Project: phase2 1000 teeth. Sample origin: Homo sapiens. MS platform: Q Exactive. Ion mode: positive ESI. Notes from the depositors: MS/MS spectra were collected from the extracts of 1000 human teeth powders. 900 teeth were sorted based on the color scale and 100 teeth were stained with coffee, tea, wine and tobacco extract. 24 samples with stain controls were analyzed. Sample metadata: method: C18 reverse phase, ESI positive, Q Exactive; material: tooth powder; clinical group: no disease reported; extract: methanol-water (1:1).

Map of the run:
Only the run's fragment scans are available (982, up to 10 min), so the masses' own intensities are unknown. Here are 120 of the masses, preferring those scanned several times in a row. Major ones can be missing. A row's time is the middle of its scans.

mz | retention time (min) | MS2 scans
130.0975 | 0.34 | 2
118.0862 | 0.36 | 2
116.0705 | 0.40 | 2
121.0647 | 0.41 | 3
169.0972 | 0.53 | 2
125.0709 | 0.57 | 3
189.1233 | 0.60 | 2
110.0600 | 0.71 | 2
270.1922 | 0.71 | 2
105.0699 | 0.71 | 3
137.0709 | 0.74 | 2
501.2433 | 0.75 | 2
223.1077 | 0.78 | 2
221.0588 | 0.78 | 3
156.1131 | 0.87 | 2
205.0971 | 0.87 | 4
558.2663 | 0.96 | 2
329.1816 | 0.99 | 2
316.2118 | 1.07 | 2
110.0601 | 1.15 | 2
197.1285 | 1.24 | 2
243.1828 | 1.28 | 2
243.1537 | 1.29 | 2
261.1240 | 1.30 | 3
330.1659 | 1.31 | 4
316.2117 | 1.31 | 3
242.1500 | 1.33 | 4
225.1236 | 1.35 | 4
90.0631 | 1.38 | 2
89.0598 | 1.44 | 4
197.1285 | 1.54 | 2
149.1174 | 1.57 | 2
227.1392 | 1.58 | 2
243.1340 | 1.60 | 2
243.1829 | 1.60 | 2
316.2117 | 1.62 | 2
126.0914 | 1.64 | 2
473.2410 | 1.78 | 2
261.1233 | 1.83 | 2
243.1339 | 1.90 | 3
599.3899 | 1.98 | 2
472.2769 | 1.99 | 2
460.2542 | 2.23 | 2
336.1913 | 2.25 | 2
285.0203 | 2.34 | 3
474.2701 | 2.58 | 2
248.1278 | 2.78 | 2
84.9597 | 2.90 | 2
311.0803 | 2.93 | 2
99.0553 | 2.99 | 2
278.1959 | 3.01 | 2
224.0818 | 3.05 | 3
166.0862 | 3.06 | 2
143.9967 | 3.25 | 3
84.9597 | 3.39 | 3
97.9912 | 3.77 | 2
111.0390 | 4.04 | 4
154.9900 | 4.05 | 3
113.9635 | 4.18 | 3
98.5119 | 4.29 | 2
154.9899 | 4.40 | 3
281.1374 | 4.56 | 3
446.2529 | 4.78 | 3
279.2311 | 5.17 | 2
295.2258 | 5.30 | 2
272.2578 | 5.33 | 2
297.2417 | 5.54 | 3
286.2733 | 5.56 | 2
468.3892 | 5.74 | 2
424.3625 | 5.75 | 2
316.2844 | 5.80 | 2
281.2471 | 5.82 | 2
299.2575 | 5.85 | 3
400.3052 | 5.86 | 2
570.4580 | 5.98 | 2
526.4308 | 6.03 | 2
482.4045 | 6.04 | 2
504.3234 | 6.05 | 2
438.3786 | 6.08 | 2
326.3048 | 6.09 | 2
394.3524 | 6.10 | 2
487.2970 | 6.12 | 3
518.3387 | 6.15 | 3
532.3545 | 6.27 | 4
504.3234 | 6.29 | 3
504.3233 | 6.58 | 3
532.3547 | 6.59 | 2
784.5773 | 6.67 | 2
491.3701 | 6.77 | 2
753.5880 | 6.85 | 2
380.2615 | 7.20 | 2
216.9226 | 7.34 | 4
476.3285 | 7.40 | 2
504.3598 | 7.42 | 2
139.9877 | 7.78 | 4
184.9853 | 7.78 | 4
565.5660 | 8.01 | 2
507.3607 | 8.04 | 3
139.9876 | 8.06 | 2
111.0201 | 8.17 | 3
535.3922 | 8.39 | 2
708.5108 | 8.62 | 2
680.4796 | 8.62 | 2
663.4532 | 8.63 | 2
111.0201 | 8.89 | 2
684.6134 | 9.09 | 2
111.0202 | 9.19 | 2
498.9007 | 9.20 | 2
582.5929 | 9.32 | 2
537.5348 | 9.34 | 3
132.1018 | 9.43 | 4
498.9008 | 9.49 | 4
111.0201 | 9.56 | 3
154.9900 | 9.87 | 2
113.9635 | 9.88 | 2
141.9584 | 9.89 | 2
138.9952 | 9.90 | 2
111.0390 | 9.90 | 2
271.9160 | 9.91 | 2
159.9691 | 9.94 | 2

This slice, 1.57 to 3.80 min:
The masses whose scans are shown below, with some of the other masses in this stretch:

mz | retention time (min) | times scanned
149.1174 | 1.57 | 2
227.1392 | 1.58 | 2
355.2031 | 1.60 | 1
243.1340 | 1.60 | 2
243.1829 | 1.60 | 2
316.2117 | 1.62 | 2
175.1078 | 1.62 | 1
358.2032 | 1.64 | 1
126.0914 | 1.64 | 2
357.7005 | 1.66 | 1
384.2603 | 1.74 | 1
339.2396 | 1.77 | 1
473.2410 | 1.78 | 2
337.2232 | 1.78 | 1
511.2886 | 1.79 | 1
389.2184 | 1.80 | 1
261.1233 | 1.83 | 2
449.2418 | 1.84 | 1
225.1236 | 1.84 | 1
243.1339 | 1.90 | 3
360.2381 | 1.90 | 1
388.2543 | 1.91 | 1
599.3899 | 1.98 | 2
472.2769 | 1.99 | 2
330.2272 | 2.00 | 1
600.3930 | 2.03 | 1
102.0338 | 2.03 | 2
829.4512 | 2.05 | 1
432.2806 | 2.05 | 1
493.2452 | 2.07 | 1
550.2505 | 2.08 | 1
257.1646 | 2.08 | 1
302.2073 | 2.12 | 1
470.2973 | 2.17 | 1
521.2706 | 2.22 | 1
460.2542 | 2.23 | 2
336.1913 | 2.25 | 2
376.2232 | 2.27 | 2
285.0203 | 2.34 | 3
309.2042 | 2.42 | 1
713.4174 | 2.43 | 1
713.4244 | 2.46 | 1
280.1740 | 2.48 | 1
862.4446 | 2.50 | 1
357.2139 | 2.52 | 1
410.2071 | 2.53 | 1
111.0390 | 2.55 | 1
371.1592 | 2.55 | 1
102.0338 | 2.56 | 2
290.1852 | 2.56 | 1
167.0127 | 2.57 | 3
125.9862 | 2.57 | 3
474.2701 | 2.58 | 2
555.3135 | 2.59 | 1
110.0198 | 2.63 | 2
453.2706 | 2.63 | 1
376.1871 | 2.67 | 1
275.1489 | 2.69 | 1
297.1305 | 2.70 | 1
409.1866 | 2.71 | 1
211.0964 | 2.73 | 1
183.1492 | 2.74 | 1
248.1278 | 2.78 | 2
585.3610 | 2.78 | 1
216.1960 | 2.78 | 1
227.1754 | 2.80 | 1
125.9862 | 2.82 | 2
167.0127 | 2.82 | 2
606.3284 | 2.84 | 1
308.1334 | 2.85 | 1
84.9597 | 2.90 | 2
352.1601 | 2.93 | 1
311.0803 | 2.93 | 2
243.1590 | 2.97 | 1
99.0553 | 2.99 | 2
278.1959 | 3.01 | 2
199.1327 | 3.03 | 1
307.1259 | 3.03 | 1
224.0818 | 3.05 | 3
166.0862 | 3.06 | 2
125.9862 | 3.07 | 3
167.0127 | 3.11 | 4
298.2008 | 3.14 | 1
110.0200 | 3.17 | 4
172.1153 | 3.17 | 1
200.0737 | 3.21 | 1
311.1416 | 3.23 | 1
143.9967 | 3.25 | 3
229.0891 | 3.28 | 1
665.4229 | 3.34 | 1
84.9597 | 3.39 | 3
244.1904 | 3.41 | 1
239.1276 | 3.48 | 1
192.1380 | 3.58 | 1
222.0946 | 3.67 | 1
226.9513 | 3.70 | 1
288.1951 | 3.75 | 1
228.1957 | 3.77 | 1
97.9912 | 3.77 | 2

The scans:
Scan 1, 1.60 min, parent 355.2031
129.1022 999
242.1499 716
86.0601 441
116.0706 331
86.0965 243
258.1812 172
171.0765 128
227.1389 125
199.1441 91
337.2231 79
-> Small ions: 171.0765 C7H11N2O3+, 129.1022 C6H13N2O+, 116.0706 C5H10NO2+, 86.0965 C5H12N+, 86.0601 C4H8NO+.

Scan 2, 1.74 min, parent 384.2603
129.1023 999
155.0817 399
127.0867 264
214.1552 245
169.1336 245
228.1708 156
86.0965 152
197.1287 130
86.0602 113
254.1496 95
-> Best ion formula, uncertain: C18H34N5O4+. Class: Carboxylic acids and derivatives.
Assigned peaks:
m/z 254.1496 C12H20N3O3+
m/z 228.1708 C11H22N3O2+
m/z 214.1552 C10H20N3O2+
m/z 197.1287 C10H17N2O2+
m/z 169.1336 C9H17N2O+
m/z 155.0817 C7H11N2O2+
m/z 129.1023 C6H13N2O+
m/z 127.0867 C6H11N2O+
m/z 86.0965 C5H12N+
m/z 86.0602 C4H8NO+
Structure candidates for C18H33N5O4 [M+H]+, most likely first:
0.04 CC1NC(=O)C(C(C)C)NC(=O)C(CCCCN)NC(=O)C(C)(C)NC1=O (in silico)
0.04 CCC(C)C1NC(=O)C(C)(C)NC(=O)C(CCCCN)NC(=O)CNC1=O (in silico)
0.03 CC(C)CC1NC(=O)C(C)(C)NC(=O)C(CCCCN)NC(=O)CNC1=O (in silico)
0.89 something else

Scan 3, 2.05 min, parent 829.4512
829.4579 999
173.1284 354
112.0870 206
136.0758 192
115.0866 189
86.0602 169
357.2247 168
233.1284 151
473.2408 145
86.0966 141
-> Small ions: 173.1284 C8H17N2O2+, 136.0758 C8H10NO+, 115.0866 C5H11N2O+, 112.0870 C5H10N3+, 86.0966 C5H12N+, 86.0602 C4H8NO+.

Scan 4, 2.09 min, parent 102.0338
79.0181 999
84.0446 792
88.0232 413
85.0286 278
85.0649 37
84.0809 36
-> No annotation.

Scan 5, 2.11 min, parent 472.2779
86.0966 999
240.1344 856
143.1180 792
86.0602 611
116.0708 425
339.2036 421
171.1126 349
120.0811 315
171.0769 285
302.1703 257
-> C21H38N5O7+; most likely C21H37N5O7 as [M+H]+. No structure assigned. A better scan would help confirm this.
Assigned peaks:
m/z 339.2036 C16H27N4O4+
m/z 302.1703 C13H24N3O5+
m/z 240.1344 C11H18N3O3+
m/z 171.1126 C8H15N2O2+
m/z 171.0769 C7H11N2O3+
m/z 143.1180 C7H15N2O+
m/z 120.0811 C8H10N+
m/z 116.0708 C5H10NO2+
m/z 86.0966 C5H12N+
m/z 86.0602 C4H8NO+

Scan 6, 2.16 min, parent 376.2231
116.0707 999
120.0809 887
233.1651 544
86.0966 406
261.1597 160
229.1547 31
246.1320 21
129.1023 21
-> Tentatively Leu-Phe-Pro, CC(C)CC(N)C(=O)NC(Cc1ccccc1)C(=O)N1CCCC1C(=O)O or a related isomer (C20H29N3O4, [M+H]+).
Assigned peaks:
m/z 261.1597 C15H21N2O2+
m/z 233.1651 C14H21N2O+
m/z 120.0809 C8H10N+
m/z 116.0707 C5H10NO2+
m/z 86.0966 C5H12N+
Structure candidates for C20H29N3O4 [M+H]+, most likely first:
0.25 Leu-Phe-Pro, CC(C)CC(N)C(=O)NC(Cc1ccccc1)C(=O)N1CCCC1C(=O)O
0.09 Ile-Phe-Pro, CCC(C)C(N)C(=O)NC(Cc1ccccc1)C(=O)N1CCCC1C(=O)O
0.04 Phe-Leu-Pro, CC(C)CC(NC(=O)C(N)Cc1ccccc1)C(=O)N1CCCC1C(=O)O
0.04 Phe-Ile-Pro, CCC(C)C(NC(=O)C(N)Cc1ccccc1)C(=O)N1CCCC1C(=O)O
0.58 something else

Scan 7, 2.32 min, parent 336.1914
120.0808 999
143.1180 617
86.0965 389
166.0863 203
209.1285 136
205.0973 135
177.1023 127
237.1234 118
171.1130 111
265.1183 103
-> Tentatively Gly-Leu-Phe, CC(C)CC(NC(=O)CN)C(=O)NC(Cc1ccccc1)C(=O)O or a related isomer (C17H25N3O4, [M+H]+).
Assigned peaks:
m/z 265.1183 C13H17N2O4+ loss of C4H9N
m/z 237.1234 C12H17N2O3+ loss of C5H9NO
m/z 209.1285 C11H17N2O2+
m/z 205.0973 C11H13N2O2+
m/z 177.1023 C10H13N2O+
m/z 171.1130 C8H15N2O2+
m/z 166.0863 C9H12NO2+
m/z 143.1180 C7H15N2O+
m/z 120.0808 C8H10N+
m/z 86.0965 C5H12N+
Structure candidates for C17H25N3O4 [M+H]+, most likely first:
0.29 Gly-Leu-Phe, CC(C)CC(NC(=O)CN)C(=O)NC(Cc1ccccc1)C(=O)O
0.05 Gly-Phe-Leu, CC(C)CC(NC(=O)C(Cc1ccccc1)NC(=O)CN)C(=O)O
0.05 Gly-Phe-Ile, CCC(C)C(NC(=O)C(Cc1ccccc1)NC(=O)CN)C(=O)O
0.05 Gly-Ile-Phe, CCC(C)C(NC(=O)CN)C(=O)NC(Cc1ccccc1)C(=O)O
0.56 something else

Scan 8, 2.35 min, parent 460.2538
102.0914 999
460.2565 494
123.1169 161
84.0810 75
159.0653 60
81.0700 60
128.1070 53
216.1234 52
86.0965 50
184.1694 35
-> Best ion formula, uncertain: C22H38NO9+. A better scan would help confirm this.
Assigned peaks:
m/z 460.2565 precursor
m/z 216.1234 C10H18NO4+
m/z 159.0653 C7H11O4+
m/z 128.1070 C7H14NO+
m/z 123.1169 C9H15+
m/z 102.0914 C5H12NO+
m/z 86.0965 C5H12N+
m/z 84.0810 C5H10N+
m/z 81.0700 C6H9+
Structure candidates for C22H37NO9 [M+H]+, most likely first:
0.11 COC(=O)CCC(=O)OCCOC(=O)CCC(=O)OCCN1C(C)(C)CC(O)CC1(C)C (in silico)
0.89 something else

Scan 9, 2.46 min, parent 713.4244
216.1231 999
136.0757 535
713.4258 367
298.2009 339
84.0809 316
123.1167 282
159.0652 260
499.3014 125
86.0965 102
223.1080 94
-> Best ion formula, uncertain: C36H61N2O12+.
Assigned peaks:
m/z 713.4258 precursor
m/z 499.3014 C25H43N2O8+
m/z 298.2009 C16H28NO4+
m/z 223.1080 C11H15N2O3+
m/z 216.1231 C10H18NO4+
m/z 159.0652 C7H11O4+
m/z 136.0757 C8H10NO+
m/z 123.1167 C9H15+
m/z 86.0965 C5H12N+
m/z 84.0809 C5H10N+

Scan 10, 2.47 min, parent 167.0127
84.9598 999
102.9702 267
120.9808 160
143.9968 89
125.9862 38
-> Reads as inorganic or metal-containing ion.

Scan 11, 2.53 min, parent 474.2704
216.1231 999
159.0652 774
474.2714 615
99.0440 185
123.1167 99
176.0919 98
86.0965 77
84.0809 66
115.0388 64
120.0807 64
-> Best ion formula, uncertain: C23H40NO9+. A better scan would help confirm this.
Assigned peaks:
m/z 474.2714 precursor
m/z 216.1231 C10H18NO4+
m/z 176.0919 C7H14NO4+
m/z 159.0652 C7H11O4+
m/z 123.1167 C9H15+
m/z 120.0807 C8H10N+
m/z 115.0388 C5H7O3+
m/z 99.0440 C5H7O2+
m/z 86.0965 C5H12N+
m/z 84.0809 C5H10N+

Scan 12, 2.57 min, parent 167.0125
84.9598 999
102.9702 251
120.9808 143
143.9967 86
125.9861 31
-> Reads as inorganic or metal-containing ion.

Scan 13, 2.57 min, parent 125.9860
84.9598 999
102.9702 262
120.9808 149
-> Probably not a sample metabolite as such: calcium adduct ion, CaC3H4NO2+.

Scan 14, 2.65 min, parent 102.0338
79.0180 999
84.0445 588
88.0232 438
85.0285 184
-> Unassigned.

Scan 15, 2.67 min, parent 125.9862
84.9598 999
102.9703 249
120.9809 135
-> Probably not a sample metabolite as such: calcium adduct ion, CaC3H4NO2+.

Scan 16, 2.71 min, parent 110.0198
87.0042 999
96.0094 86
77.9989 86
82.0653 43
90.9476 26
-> Reads as inorganic or metal-containing ion. A better scan would help confirm this.

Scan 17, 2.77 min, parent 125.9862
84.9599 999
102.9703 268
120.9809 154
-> Probably not a sample metabolite as such: calcium adduct ion, CaC3H4NO2+.

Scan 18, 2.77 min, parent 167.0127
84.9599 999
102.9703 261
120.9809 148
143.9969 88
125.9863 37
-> Reads as inorganic or metal-containing ion.

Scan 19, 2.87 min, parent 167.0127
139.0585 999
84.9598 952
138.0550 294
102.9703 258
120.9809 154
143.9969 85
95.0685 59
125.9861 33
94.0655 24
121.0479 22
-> Reads as inorganic or metal-containing ion. A better scan would help confirm this.

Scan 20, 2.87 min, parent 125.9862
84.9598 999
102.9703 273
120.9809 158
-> Probably not a sample metabolite as such: calcium adduct ion, CaC3H4NO2+.

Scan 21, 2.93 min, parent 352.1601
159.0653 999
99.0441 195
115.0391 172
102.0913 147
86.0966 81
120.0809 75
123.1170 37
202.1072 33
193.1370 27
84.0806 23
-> Composition C14H26NO9+; not identified further.
Assigned peaks:
m/z 159.0653 C7H11O4+
m/z 115.0391 C5H7O3+
m/z 99.0441 C5H7O2+

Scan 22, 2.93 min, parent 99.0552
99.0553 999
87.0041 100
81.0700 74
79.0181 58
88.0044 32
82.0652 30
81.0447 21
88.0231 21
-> C4H7N2O+; most likely C4H6N2O as [M+H]+. No structure assigned.

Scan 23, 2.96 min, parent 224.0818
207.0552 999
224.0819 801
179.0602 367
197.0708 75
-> [M+H]+ of C13H9N3O, probably phenazine-1-carboxamide, NC(=O)c1cccc2nc3ccccc3nc12.
Assigned peaks:
m/z 224.0819 precursor
m/z 207.0552 C13H7N2O+ loss of NH3
m/z 197.0708 C12H9N2O+ loss of HCN
m/z 179.0602 C12H7N2+ loss of CH3NO
Structure candidates for C13H9N3O [M+H]+, most likely first:
0.86 phenazine-1-carboxamide, NC(=O)c1cccc2nc3ccccc3nc12
0.14 something else

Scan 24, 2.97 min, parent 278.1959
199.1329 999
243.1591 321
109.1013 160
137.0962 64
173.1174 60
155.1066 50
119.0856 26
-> Composition C13H28NO5+; not identified further.
Assigned peaks:
m/z 243.1591 C13H23O4+ loss of H2O + NH3
m/z 199.1329 C11H19O3+
m/z 173.1174 C9H17O3+
m/z 137.0962 C9H13O+
m/z 109.1013 C8H13+

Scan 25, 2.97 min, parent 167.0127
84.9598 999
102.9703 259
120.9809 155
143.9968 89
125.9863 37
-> Reads as inorganic or metal-containing ion.

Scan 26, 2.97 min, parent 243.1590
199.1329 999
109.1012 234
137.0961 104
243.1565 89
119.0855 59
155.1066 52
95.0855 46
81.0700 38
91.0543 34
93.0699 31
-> Composition C13H23O4+; not identified further.
Assigned peaks:
m/z 243.1565 precursor
m/z 199.1329 C11H19O3+ loss of C2H4O
m/z 155.1066 C9H15O2+ loss of C4H8O2
m/z 137.0961 C9H13O+
m/z 119.0855 C9H11+
m/z 109.1012 C8H13+
m/z 95.0855 C7H11+

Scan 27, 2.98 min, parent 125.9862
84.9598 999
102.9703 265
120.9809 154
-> Probably not a sample metabolite as such: calcium adduct ion, CaC3H4NO2+.

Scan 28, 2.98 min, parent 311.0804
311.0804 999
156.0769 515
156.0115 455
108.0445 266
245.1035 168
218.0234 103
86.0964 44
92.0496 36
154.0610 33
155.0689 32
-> [M+H]+ of Sulfadimethoxine (C12H14N4O4S); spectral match. COc1cc(NS(=O)(=O)c2ccc(N)cc2)nc(OC)n1.
Assigned peaks:
m/z 311.0804 precursor
m/z 245.1035 C12H13N4O2+ loss of H2O2S
m/z 218.0234 C6H8N3O4S+ loss of C6H7N
m/z 156.0769 C6H10N3O2+
m/z 156.0115 C6H6NO2S+
m/z 154.0610 C6H8N3O2+
m/z 108.0445 C6H6NO+
m/z 92.0496 C6H6N+

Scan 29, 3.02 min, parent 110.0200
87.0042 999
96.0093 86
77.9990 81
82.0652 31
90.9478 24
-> Reads as inorganic or metal-containing ion.

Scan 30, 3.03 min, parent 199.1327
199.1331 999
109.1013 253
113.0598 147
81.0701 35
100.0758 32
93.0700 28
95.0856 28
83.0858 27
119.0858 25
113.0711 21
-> Composition C11H19O3+; not identified further.
Assigned peaks:
m/z 199.1331 precursor
m/z 119.0858 C9H11+
m/z 113.0598 C6H9O2+ loss of C5H10O
m/z 109.1013 C8H13+ loss of C3H6O3
m/z 95.0856 C7H11+
m/z 93.0700 C7H9+
m/z 83.0858 C6H11+
m/z 81.0701 C6H9+

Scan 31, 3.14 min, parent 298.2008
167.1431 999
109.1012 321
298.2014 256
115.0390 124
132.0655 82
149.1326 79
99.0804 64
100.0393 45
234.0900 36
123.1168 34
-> Best ion formula, uncertain: C16H28NO4+.
Assigned peaks:
m/z 298.2014 precursor
m/z 167.1431 C11H19O+
m/z 149.1326 C11H17+
m/z 132.0655 C5H10NO3+
m/z 115.0390 C5H7O3+
m/z 109.1012 C8H13+
m/z 100.0393 C4H6NO2+
m/z 99.0804 C6H11O+

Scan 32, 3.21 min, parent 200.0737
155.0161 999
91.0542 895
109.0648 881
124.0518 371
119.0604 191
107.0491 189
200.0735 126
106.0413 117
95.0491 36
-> Composition C9H14NO2S+; not identified further. Class: Benzene and substituted derivatives.
Assigned peaks:
m/z 200.0735 precursor
m/z 155.0161 C7H7O2S+ loss of C2H7N
m/z 124.0518 C7H8O2+•
m/z 109.0648 C7H9O+ loss of C2H5NOS
m/z 107.0491 C7H7O+ loss of C2H7NOS
m/z 106.0413 C7H6O+•
m/z 91.0542 C7H7+

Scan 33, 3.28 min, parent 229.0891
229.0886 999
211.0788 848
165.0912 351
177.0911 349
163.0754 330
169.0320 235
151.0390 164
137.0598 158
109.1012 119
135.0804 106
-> Best ion formula, uncertain: C11H17O3S+.
Assigned peaks:
m/z 229.0886 precursor
m/z 211.0788 C11H15O2S+ loss of H2O
m/z 177.0911 C11H13O2+
m/z 169.0320 C8H9O2S+ loss of C3H8O
m/z 165.0912 C10H13O2+ loss of CH4OS
m/z 163.0754 C10H11O2+
m/z 151.0390 C8H7O3+
m/z 137.0598 C8H9O2+ loss of C3H8OS
m/z 135.0804 C9H11O+ loss of C2H6O2S
m/z 109.1012 C8H13+

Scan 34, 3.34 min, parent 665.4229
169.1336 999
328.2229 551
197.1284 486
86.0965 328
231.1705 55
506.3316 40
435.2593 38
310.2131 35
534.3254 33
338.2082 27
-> C33H57N6O8+; most likely C33H56N6O8 as [M+H]+. No structure assigned. Class: Polypeptides.
Assigned peaks:
m/z 328.2229 C16H30N3O4+
m/z 231.1705 C11H23N2O3+
m/z 197.1284 C10H17N2O2+
m/z 169.1336 C9H17N2O+
m/z 86.0965 C5H12N+

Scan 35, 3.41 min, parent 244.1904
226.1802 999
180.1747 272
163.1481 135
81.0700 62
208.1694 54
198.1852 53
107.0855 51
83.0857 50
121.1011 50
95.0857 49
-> C13H26NO3+; most likely C13H25NO3 as [M+H]+. No structure assigned. Class: Fatty Acyls.
Assigned peaks:
m/z 226.1802 C13H24NO2+ loss of H2O
m/z 208.1694 C13H22NO+ loss of 2 H2O
m/z 198.1852 C12H24NO+ loss of CH2O2
m/z 180.1747 C12H22N+ loss of CH2O2 + H2O
m/z 163.1481 C12H19+
m/z 121.1011 C9H13+
m/z 107.0855 C8H11+
m/z 95.0857 C7H11+
m/z 83.0857 C6H11+
m/z 81.0700 C6H9+
Structure candidates for C13H25NO3 [M+H]+, most likely first:
0.21 13-amino-13-oxotridecanoic acid, NC(=O)CCCCCCCCCCCC(=O)O (in silico)
0.79 something else

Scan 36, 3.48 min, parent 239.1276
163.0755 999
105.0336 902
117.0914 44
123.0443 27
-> C13H19O4+; most likely C13H18O4 as [M+H]+. No structure assigned. Class: Benzene and substituted derivatives.
Assigned peaks:
m/z 163.0755 C10H11O2+ loss of C3H8O2
m/z 117.0914 C6H13O2+
m/z 105.0336 C7H5O+

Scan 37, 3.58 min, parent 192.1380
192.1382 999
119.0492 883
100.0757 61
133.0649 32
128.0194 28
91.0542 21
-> Putatively DEET (C12H17NO, [M+H]+): CCN(CC)C(=O)c1cccc(C)c1.
Assigned peaks:
m/z 192.1382 precursor
m/z 133.0649 C9H9O+ loss of C3H9N
m/z 119.0492 C8H7O+ loss of C4H11N
m/z 100.0757 C5H10NO+ loss of C7H8
m/z 91.0542 C7H7+

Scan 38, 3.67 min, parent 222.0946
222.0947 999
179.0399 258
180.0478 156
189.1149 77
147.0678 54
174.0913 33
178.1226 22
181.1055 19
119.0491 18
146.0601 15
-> C12H16NOS+; most likely C12H15NOS as [M+H]+. No structure assigned.
Assigned peaks:
m/z 222.0947 precursor
m/z 189.1149 C12H15NO+•
m/z 180.0478 C9H10NOS+ loss of C3H6
m/z 179.0399 C9H9NOS+•
m/z 178.1226 C11H16NO+ loss of CS
m/z 174.0913 C11H12NO+ loss of CH4S
m/z 147.0678 C9H9NO+•
m/z 146.0601 C9H8NO+ loss of C3H8S
m/z 119.0491 C8H7O+

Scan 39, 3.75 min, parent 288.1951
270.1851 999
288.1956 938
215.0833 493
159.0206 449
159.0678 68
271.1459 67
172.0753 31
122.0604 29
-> Composition C18H26NO2+; not identified further.
Assigned peaks:
m/z 288.1956 precursor
m/z 270.1851 C18H24NO+ loss of H2O

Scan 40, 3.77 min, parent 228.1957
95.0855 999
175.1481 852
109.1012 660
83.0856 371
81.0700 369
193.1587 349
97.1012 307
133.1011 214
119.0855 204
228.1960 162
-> Composition C13H26NO2+; not identified further.
Assigned peaks:
m/z 228.1960 precursor
m/z 193.1587 C13H21O+ loss of H2O + NH3
m/z 175.1481 C13H19+ loss of 2 H2O + NH3
m/z 133.1011 C10H13+
m/z 119.0855 C9H11+
m/z 109.1012 C8H13+
m/z 97.1012 C7H13+
m/z 95.0855 C7H11+
m/z 83.0856 C6H11+
m/z 81.0700 C6H9+

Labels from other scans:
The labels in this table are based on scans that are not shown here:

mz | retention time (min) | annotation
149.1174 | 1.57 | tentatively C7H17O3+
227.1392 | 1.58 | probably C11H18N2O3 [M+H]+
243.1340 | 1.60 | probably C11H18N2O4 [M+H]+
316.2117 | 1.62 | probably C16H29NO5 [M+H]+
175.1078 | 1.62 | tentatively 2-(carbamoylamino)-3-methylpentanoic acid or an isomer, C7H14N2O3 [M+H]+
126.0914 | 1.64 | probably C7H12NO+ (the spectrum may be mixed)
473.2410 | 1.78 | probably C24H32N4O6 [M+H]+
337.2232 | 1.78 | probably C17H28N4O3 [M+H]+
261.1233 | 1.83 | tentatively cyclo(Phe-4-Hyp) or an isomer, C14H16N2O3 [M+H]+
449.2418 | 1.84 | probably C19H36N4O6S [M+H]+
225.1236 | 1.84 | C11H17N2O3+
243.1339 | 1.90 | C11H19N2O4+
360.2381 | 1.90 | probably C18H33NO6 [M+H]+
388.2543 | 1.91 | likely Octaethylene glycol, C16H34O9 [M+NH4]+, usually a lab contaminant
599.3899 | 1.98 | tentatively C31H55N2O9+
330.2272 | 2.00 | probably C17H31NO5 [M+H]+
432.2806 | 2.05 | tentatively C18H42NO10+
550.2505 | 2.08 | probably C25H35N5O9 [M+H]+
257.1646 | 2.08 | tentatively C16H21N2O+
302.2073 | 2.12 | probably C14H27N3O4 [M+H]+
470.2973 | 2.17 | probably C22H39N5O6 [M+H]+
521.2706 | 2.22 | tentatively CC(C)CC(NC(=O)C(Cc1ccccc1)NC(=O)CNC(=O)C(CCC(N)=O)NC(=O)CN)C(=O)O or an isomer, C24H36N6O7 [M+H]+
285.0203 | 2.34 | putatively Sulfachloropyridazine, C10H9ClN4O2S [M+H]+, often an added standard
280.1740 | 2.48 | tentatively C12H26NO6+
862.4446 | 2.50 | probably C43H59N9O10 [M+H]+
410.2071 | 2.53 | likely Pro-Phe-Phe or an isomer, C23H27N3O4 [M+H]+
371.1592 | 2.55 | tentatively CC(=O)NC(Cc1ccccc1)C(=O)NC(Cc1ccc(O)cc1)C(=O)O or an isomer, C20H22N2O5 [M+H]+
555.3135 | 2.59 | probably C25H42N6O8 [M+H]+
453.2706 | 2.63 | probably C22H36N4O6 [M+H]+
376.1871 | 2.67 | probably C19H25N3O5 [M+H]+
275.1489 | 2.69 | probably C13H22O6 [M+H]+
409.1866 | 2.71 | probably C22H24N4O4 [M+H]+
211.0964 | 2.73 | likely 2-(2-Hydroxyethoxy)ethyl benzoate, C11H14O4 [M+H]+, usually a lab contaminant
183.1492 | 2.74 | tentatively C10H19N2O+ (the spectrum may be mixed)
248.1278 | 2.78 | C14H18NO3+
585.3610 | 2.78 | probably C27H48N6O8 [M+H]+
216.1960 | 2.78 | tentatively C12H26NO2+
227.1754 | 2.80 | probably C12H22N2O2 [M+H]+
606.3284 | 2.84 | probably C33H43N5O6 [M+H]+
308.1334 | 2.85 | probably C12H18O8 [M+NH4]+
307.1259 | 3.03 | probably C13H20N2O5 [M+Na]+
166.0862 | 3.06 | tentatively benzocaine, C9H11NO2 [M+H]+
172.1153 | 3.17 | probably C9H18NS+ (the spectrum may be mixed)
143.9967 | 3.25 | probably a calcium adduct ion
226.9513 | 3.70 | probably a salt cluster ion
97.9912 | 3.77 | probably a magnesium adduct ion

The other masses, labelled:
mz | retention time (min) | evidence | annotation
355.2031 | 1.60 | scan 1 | not assigned
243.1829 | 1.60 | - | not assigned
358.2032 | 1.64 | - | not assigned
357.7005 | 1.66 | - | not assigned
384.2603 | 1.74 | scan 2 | tentatively C18H34N5O4+
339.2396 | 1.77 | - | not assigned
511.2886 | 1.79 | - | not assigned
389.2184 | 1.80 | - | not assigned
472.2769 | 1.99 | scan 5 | probably C21H37N5O7 [M+H]+
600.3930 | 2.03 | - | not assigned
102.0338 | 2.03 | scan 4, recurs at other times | not assigned (perhaps background, or a peak's tail)
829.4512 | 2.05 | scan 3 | not assigned
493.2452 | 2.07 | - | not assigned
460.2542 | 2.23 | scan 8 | tentatively C22H38NO9+
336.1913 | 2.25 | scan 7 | tentatively Gly-Leu-Phe or an isomer, C17H25N3O4 [M+H]+
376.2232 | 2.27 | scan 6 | tentatively Leu-Phe-Pro or an isomer, C20H29N3O4 [M+H]+
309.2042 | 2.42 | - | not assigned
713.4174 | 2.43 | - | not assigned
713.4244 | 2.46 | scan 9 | tentatively C36H61N2O12+
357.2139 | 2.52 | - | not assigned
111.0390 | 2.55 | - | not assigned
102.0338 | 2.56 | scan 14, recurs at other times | not assigned (perhaps background, or a peak's tail)
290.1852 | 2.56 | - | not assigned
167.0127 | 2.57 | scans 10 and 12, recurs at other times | probably an inorganic or metal-containing ion (perhaps background, or a peak's tail)
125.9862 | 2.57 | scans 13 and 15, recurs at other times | probably a calcium adduct ion (perhaps background, or a peak's tail)
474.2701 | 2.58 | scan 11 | tentatively C23H40NO9+
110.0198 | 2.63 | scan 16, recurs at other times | probably an inorganic or metal-containing ion (perhaps background, or a peak's tail)
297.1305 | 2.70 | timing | probably [M+Na]+ of the molecule that gives 275.1489 (C13H22O6)
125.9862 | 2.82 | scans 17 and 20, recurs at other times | probably a calcium adduct ion (perhaps background, or a peak's tail)
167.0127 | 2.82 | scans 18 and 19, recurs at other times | probably an inorganic or metal-containing ion (perhaps background, or a peak's tail)
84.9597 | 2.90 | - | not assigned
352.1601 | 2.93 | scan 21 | C14H26NO9+
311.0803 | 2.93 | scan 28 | putatively Sulfadimethoxine, C12H14N4O4S [M+H]+, often an added standard
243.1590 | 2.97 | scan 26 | C13H23O4+
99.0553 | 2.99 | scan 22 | probably C4H6N2O [M+H]+
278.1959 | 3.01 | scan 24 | C13H28NO5+
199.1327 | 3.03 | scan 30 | C11H19O3+
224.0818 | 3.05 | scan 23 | likely phenazine-1-carboxamide, C13H9N3O [M+H]+
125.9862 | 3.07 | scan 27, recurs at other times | probably a calcium adduct ion (perhaps background, or a peak's tail)
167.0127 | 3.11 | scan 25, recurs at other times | probably an inorganic or metal-containing ion (perhaps background, or a peak's tail)
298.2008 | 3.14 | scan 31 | tentatively C16H28NO4+
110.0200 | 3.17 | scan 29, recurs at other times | probably an inorganic or metal-containing ion (perhaps background, or a peak's tail)
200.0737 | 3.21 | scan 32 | C9H14NO2S+
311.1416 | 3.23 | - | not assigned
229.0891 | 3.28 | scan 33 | tentatively C11H17O3S+
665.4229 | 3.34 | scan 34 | probably C33H56N6O8 [M+H]+
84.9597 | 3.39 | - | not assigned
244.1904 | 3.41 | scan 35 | probably C13H25NO3 [M+H]+
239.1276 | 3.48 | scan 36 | probably C13H18O4 [M+H]+
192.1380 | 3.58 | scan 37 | putatively DEET, C12H17NO [M+H]+
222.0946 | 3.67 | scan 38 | probably C12H15NOS [M+H]+
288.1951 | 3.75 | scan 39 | C18H26NO2+
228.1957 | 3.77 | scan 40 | C13H26NO2+

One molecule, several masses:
- At 2.69 min, 2 masses probably come from one molecule, C13H22O6: 275.1489 [M+H]+ and 297.1305 [M+Na]+.